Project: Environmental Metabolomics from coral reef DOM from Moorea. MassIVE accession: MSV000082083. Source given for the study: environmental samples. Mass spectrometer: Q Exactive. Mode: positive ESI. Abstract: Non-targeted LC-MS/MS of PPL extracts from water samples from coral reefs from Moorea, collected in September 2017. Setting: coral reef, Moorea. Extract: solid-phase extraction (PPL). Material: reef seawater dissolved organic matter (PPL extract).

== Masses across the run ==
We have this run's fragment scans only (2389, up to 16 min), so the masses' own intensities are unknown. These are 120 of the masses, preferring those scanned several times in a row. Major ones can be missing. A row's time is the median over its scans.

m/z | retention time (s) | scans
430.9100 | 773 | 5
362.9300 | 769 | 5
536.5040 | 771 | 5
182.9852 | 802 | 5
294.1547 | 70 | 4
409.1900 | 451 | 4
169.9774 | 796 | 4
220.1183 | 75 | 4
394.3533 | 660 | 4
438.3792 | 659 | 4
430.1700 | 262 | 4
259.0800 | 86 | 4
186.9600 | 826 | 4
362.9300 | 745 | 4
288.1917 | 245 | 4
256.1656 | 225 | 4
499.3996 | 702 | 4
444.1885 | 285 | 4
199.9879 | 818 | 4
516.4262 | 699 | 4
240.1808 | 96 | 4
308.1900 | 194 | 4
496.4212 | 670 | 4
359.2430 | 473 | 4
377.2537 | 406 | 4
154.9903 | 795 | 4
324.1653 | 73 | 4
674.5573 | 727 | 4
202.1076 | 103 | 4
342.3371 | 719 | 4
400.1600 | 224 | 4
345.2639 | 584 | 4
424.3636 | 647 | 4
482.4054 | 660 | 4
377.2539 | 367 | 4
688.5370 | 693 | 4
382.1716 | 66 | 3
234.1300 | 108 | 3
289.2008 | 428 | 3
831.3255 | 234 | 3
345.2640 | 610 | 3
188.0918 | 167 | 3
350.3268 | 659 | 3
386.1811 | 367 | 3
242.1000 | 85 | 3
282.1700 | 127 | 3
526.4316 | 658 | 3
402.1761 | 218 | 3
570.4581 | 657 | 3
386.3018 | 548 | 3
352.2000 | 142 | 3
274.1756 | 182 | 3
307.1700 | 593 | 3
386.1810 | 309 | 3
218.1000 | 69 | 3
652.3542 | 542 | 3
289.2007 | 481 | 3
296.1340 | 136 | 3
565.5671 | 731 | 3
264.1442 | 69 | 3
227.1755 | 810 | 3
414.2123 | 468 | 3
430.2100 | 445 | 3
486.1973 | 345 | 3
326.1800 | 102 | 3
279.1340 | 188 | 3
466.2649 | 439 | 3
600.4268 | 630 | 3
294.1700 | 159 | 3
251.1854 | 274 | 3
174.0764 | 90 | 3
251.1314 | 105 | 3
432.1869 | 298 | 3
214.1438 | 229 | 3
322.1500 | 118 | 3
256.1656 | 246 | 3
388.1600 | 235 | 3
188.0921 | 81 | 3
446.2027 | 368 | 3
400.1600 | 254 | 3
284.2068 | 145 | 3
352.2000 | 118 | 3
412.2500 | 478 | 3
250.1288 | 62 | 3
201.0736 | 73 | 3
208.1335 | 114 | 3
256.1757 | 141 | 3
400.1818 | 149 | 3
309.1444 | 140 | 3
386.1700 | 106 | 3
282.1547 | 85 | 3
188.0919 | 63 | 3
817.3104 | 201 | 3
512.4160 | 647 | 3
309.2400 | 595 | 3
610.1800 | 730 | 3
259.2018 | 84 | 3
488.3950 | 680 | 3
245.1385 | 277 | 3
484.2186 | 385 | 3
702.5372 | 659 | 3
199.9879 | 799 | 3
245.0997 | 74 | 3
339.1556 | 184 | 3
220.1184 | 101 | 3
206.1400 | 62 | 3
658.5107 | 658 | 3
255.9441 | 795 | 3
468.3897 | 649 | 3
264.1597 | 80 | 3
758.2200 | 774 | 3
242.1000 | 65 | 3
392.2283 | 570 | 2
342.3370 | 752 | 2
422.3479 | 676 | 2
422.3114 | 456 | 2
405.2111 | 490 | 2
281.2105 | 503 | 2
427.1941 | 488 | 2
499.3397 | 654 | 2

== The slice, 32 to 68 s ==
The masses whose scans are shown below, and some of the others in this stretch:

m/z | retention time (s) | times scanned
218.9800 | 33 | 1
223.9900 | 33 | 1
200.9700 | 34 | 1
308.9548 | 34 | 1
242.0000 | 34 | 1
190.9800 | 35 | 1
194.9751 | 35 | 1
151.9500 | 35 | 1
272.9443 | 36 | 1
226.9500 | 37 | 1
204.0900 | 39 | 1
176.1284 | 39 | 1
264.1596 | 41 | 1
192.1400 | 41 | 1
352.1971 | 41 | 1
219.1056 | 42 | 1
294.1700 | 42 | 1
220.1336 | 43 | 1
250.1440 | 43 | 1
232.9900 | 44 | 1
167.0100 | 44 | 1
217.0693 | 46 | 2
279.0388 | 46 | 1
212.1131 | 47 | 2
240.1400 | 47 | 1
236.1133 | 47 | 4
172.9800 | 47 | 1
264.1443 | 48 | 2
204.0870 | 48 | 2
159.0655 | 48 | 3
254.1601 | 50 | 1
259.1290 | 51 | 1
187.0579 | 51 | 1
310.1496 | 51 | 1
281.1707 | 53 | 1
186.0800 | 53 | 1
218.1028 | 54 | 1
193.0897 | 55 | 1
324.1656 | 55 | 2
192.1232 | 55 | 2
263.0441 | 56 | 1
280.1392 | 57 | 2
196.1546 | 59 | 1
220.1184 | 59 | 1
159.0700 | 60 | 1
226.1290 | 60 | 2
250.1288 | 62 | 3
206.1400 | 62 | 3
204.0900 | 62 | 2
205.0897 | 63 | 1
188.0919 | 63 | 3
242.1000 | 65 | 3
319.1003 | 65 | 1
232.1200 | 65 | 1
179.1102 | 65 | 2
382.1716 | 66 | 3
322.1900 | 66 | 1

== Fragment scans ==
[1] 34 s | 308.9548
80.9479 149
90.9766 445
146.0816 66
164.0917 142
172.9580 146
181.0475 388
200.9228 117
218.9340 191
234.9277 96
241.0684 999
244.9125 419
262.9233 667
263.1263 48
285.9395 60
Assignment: Unassigned.

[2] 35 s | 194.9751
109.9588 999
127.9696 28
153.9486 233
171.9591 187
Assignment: Likely inorganic or metal-containing ion. Estimated probability 0.80.

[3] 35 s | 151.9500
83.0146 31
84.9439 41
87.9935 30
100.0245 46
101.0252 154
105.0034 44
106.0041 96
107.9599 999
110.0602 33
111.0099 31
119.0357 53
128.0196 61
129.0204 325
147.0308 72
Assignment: Mass differences fit CO2 to 107.9599.

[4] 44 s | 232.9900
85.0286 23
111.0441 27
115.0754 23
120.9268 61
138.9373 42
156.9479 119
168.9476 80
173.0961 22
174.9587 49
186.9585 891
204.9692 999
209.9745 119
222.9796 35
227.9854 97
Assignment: Likely inorganic or metal-containing ion. Estimated probability 0.80.

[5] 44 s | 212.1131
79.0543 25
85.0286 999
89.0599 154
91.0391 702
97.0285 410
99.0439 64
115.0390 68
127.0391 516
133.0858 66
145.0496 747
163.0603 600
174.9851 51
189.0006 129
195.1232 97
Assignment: Tentatively Methyl beta-galactoside, COC1OC(CO)C(O)C(O)C1O or a related isomer (C7H14O6, [M+NH4]+). Estimated probability 0.50. Likely class: Organooxygen compounds.
Annotated peaks:
- 163.0603 = C6H11O5+
- 145.0496 = C6H9O4+
- 133.0858 = C6H13O3+
- 127.0391 = C6H7O3+
- 115.0390 = C5H7O3+
- 99.0439 = C5H7O2+
- 97.0285 = C5H5O2+
- 91.0391 = C3H7O3+
- 89.0599 = C4H9O2+
- 85.0286 = C4H5O2+

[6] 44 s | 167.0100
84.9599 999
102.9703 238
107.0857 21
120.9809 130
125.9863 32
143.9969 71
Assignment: Likely calcium adduct ion: CaC3H8N2O2Na+. Estimated probability 0.86.

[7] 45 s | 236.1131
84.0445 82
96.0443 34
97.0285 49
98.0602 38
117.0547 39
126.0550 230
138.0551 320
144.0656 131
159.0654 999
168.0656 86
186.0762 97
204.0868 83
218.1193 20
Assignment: C9H18NO6+; most likely C9H17NO6 as [M+H]+. No structure assigned. Estimated probability 0.89.
Annotated peaks:
- 204.0868 = C8H14NO5+
- 186.0762 = C8H12NO4+
- 168.0656 = C8H10NO3+
- 159.0654 = C7H11O4+
- 144.0656 = C6H10NO3+
- 138.0551 = C7H8NO2+
- 126.0550 = C6H8NO2+
- 97.0285 = C5H5O2+
- 84.0445 = C4H6NO+

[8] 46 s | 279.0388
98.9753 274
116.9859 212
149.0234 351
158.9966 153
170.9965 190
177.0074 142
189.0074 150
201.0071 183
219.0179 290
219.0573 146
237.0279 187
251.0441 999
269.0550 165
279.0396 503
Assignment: Likely calcium adduct ion: CaC8H15O8+. Estimated probability 0.87.

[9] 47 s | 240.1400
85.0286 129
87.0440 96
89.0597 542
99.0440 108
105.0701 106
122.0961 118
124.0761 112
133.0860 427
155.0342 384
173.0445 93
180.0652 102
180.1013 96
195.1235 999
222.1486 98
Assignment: Low-mass fragments fit 122.0961 C8H12N+, 105.0701 C8H9+.

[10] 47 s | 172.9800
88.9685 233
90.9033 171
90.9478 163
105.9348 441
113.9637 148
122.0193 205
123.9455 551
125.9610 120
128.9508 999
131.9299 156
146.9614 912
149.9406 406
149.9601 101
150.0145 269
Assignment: Likely inorganic or metal-containing ion. Estimated probability 0.80.

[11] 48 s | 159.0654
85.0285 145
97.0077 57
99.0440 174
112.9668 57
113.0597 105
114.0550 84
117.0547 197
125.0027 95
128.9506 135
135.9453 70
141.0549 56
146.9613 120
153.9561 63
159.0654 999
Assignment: C7H11O4+; most likely C7H10O4 as [M+H]+. No structure assigned.

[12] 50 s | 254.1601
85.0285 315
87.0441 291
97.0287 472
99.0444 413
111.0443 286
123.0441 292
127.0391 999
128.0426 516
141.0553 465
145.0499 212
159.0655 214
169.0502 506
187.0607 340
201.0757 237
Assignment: No confident match or formula.

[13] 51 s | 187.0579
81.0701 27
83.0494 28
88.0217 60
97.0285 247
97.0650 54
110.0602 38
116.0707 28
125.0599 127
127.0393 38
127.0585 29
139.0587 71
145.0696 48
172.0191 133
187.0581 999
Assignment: C6H12NaO5+; most likely C6H12O5 as [M+Na]+. No structure assigned.

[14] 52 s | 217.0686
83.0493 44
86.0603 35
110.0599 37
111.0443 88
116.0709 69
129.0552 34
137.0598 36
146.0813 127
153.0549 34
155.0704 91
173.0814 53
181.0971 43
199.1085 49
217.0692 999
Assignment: Appears at about the same time as scan 5, and the two masses fit one molecule, C7H14O6, as [M+NH4]+ there and [M+Na]+ here. That would make the ion C7H14NaO6+.

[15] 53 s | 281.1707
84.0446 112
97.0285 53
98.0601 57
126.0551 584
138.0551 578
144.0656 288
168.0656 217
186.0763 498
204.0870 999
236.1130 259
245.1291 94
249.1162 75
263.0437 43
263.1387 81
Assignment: C11H25N2O6+; most likely C11H21NO6 as [M+NH4]+. No structure assigned. Estimated probability 0.92. Likely class: Organooxygen compounds.
Annotated peaks:
- 236.1130 = C9H18NO6+
- 204.0870 = C8H14NO5+
- 186.0763 = C8H12NO4+
- 168.0656 = C8H10NO3+
- 144.0656 = C6H10NO3+
- 138.0551 = C7H8NO2+
- 126.0551 = C6H8NO2+
- 98.0601 = C5H8NO+
- 97.0285 = C5H5O2+
- 84.0446 = C4H6NO+
Candidates for C11H21NO6 [M+NH4]+, with the chance of each:
- 41% CC(=O)NC1C(OC(C)C)OC(CO)C(O)C1O
- 26% CCCOC1OC(CO)C(O)C(O)C1NC(C)=O
- 33% not listed

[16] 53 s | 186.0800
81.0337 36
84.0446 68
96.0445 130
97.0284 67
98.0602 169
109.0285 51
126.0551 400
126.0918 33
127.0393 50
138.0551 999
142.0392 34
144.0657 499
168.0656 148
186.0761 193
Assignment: No annotation.

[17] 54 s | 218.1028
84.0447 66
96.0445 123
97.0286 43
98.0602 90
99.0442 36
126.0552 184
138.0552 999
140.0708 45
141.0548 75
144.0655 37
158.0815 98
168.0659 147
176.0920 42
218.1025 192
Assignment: Tentatively COC1C(CO)OC(O)C(NC(C)=O)C1O or a related isomer (C9H17NO6, [M+H-H2O]+). Estimated probability 0.50. Likely class: Organooxygen compounds.
Annotated peaks:
- 218.1025 = C9H16NO5+ precursor
- 176.0920 = C7H14NO4+
- 168.0659 = C8H10NO3+
- 158.0815 = C7H12NO3+
- 141.0548 = C7H9O3+
- 140.0708 = C7H10NO2+
- 138.0552 = C7H8NO2+
- 126.0552 = C6H8NO2+
- 98.0602 = C5H8NO+
- 97.0286 = C5H5O2+
- 96.0445 = C5H6NO+
- 84.0447 = C4H6NO+
Candidates for C9H17NO6 [M+H-H2O]+, with the chance of each:
- 16% COC1C(CO)OC(O)C(NC(C)=O)C1O
- 16% COC1C(O)C(CO)OC(O)C1NC(C)=O
- 9% COCC1OC(O)C(NC(C)=O)C(O)C1O
- 7% Methyl 2-acetamido-2-deoxy-glucopyranoside, COC1OC(CO)C(O)C(O)C1NC(C)=O
- 52% not listed

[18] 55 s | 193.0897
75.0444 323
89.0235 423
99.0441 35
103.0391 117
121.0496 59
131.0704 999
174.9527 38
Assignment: C8H17O3S+; most likely C8H17O3S as [M]+. No structure assigned. Estimated probability 0.74.
Annotated peaks:
- 131.0704 = C6H11O3+
- 103.0391 = C4H7O3+
- 89.0235 = C3H5O3+
- 75.0444 = C3H7O2+
Candidates for C8H17O3S [M]+, with the chance of each:
- 12% COC(=O)C(O)CCC[S+](C)C (in silico)
- 3% COC(=O)C(CC[S+](C)C)OC (in silico)
- 85% not listed

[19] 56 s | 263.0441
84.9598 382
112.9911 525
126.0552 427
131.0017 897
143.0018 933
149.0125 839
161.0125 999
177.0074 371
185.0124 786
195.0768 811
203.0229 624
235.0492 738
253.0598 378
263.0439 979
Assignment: Likely metal adduct ion. Estimated probability 0.86.

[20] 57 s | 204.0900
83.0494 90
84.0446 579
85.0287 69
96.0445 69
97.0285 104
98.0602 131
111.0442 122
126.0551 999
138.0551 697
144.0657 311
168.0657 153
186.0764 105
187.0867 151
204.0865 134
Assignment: Low-mass fragments fit 138.0551 C7H8NO2+, 98.0602 C5H8NO+, 96.0445 C5H6NO+, 84.0446 C4H6NO+, 83.0494 C5H7O+. Possible markers: 84.0446 (glutamate or glutamine fragment).

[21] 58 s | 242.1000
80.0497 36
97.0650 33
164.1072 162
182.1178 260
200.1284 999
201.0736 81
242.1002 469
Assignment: Best ion formula, uncertain: C9H17NNaO5+. A better scan would help confirm this.

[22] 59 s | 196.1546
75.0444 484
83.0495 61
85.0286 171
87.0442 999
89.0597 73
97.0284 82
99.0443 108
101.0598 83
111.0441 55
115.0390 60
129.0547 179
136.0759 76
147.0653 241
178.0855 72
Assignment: C8H22NO4+; most likely C8H18O4 as [M+NH4]+. No structure assigned. Estimated probability 0.85.
Annotated peaks:
- 101.0598 = C5H9O2+
- 99.0443 = C5H7O2+
- 89.0597 = C4H9O2+
- 87.0442 = C4H7O2+
- 85.0286 = C4H5O2+
- 83.0495 = C5H7O+
- 75.0444 = C3H7O2+

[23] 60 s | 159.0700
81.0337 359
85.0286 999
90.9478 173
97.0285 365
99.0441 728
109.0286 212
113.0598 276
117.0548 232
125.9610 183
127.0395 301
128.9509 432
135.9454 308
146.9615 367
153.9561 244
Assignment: Likely inorganic or metal-containing ion. A better scan would help confirm this. Estimated probability 0.78.

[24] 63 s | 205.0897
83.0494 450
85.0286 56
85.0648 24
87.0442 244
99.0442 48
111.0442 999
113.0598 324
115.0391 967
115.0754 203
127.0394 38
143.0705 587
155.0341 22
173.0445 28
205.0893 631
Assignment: Best ion formula, uncertain: C9H17O3S+. Estimated probability 0.60.
Annotated peaks:
- 205.0893 = C9H17O3S+ precursor
- 143.0705 = C7H11O3+
- 115.0754 = C6H11O2+
- 115.0391 = C5H7O3+
- 113.0598 = C6H9O2+
- 111.0442 = C6H7O2+
- 99.0442 = C5H7O2+
- 87.0442 = C4H7O2+
- 85.0286 = C4H5O2+
- 83.0494 = C5H7O+
Candidates for C9H17O3S [M]+, with the chance of each:
- 14% COC(=O)CCC(=O)CC[S+](C)C (in silico)
- 86% not listed

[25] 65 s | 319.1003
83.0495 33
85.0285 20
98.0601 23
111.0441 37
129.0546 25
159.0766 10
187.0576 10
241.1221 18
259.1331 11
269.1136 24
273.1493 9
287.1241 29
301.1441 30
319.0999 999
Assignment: Best ion formula, uncertain: C11H20NaO9+. A better scan would help confirm this.

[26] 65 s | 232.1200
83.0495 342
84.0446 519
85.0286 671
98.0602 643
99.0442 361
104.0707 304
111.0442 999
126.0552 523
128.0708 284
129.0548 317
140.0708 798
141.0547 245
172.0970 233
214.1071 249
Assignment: Low-mass fragments fit 172.0970 C8H14NO3+, 141.0547 C7H9O3+, 140.0708 C7H10NO2+, 129.0548 C6H9O3+, 128.0708 C6H10NO2+, 126.0552 C6H8NO2+, 111.0442 C6H7O2+, 104.0707 C4H10NO2+, 99.0442 C5H7O2+, 98.0602 C5H8NO+, 85.0286 C4H5O2+, 84.0446 C4H6NO+, 83.0495 C5H7O+. Possible markers: 84.0446 (glutamate or glutamine fragment).

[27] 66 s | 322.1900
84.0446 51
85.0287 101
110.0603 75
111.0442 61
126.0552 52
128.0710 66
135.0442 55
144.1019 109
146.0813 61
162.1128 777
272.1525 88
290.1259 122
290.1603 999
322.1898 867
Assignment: Low-mass fragments fit 162.1128 C7H16NO3+, 146.0813 C6H12NO3+, 144.1019 C7H14NO2+, 128.0710 C6H10NO2+, 111.0442 C6H7O2+, 110.0603 C6H8NO+, 85.0287 C4H5O2+, 84.0446 C4H6NO+.

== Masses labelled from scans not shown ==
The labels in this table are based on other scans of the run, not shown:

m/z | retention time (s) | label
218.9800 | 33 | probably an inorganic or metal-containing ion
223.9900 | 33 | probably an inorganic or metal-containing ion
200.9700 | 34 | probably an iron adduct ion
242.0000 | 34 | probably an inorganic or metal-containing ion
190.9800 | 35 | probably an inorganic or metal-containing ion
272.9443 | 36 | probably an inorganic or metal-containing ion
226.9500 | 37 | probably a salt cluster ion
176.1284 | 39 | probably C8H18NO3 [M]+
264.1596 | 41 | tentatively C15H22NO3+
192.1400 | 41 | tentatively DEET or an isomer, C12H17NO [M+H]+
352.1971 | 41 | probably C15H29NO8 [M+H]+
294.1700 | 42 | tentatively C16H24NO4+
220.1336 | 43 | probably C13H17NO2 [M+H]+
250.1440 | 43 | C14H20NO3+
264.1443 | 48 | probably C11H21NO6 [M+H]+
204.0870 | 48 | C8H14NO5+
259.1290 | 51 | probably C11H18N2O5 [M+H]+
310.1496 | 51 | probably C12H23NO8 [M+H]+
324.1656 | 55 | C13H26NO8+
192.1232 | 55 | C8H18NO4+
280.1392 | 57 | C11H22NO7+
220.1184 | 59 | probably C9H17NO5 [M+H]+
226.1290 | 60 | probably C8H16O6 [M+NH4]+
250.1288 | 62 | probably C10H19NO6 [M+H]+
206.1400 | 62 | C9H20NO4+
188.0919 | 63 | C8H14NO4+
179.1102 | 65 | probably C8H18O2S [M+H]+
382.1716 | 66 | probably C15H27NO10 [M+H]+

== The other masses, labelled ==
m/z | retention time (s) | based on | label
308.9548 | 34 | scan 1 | unknown
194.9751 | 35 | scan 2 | probably an inorganic or metal-containing ion
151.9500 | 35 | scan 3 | unknown
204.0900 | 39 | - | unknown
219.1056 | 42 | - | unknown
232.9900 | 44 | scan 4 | probably an inorganic or metal-containing ion
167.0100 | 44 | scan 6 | probably a calcium adduct ion
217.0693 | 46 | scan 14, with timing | probably [M+Na]+ of the molecule that gives 212.1131 (tentatively Methyl beta-galactoside or an isomer)
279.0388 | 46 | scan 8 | probably a calcium adduct ion
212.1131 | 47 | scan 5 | tentatively Methyl beta-galactoside or an isomer, C7H14O6 [M+NH4]+
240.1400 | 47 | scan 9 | unknown
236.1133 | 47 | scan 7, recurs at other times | probably C9H17NO6 [M+H]+ (perhaps background, or a peak's tail)
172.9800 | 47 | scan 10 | probably an inorganic or metal-containing ion
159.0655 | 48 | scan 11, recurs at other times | probably C7H10O4 [M+H]+ (perhaps background, or a peak's tail)
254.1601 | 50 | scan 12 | unknown
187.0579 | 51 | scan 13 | probably C6H12O5 [M+Na]+
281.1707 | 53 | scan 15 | probably C11H21NO6 [M+NH4]+
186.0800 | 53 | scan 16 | unknown
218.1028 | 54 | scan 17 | tentatively COC1C(CO)OC(O)C(NC(C)=O)C1O or an isomer, C9H17NO6 [M+H-H2O]+
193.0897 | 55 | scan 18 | probably C8H17O3S [M]+
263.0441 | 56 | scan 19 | probably a metal adduct ion
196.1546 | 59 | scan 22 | probably C8H18O4 [M+NH4]+
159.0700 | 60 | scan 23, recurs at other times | probably an inorganic or metal-containing ion (perhaps background, or a peak's tail)
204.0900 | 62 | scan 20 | unknown
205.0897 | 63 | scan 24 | tentatively C9H17O3S+
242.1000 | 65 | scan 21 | tentatively C9H17NNaO5+
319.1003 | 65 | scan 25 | tentatively C11H20NaO9+
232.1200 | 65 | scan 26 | unknown
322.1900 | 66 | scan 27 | unknown

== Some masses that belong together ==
- At 47 s, 2 masses probably come from one molecule, tentatively Methyl beta-galactoside or an isomer (C7H14O6): 212.1131 [M+NH4]+ and 217.0693 [M+Na]+.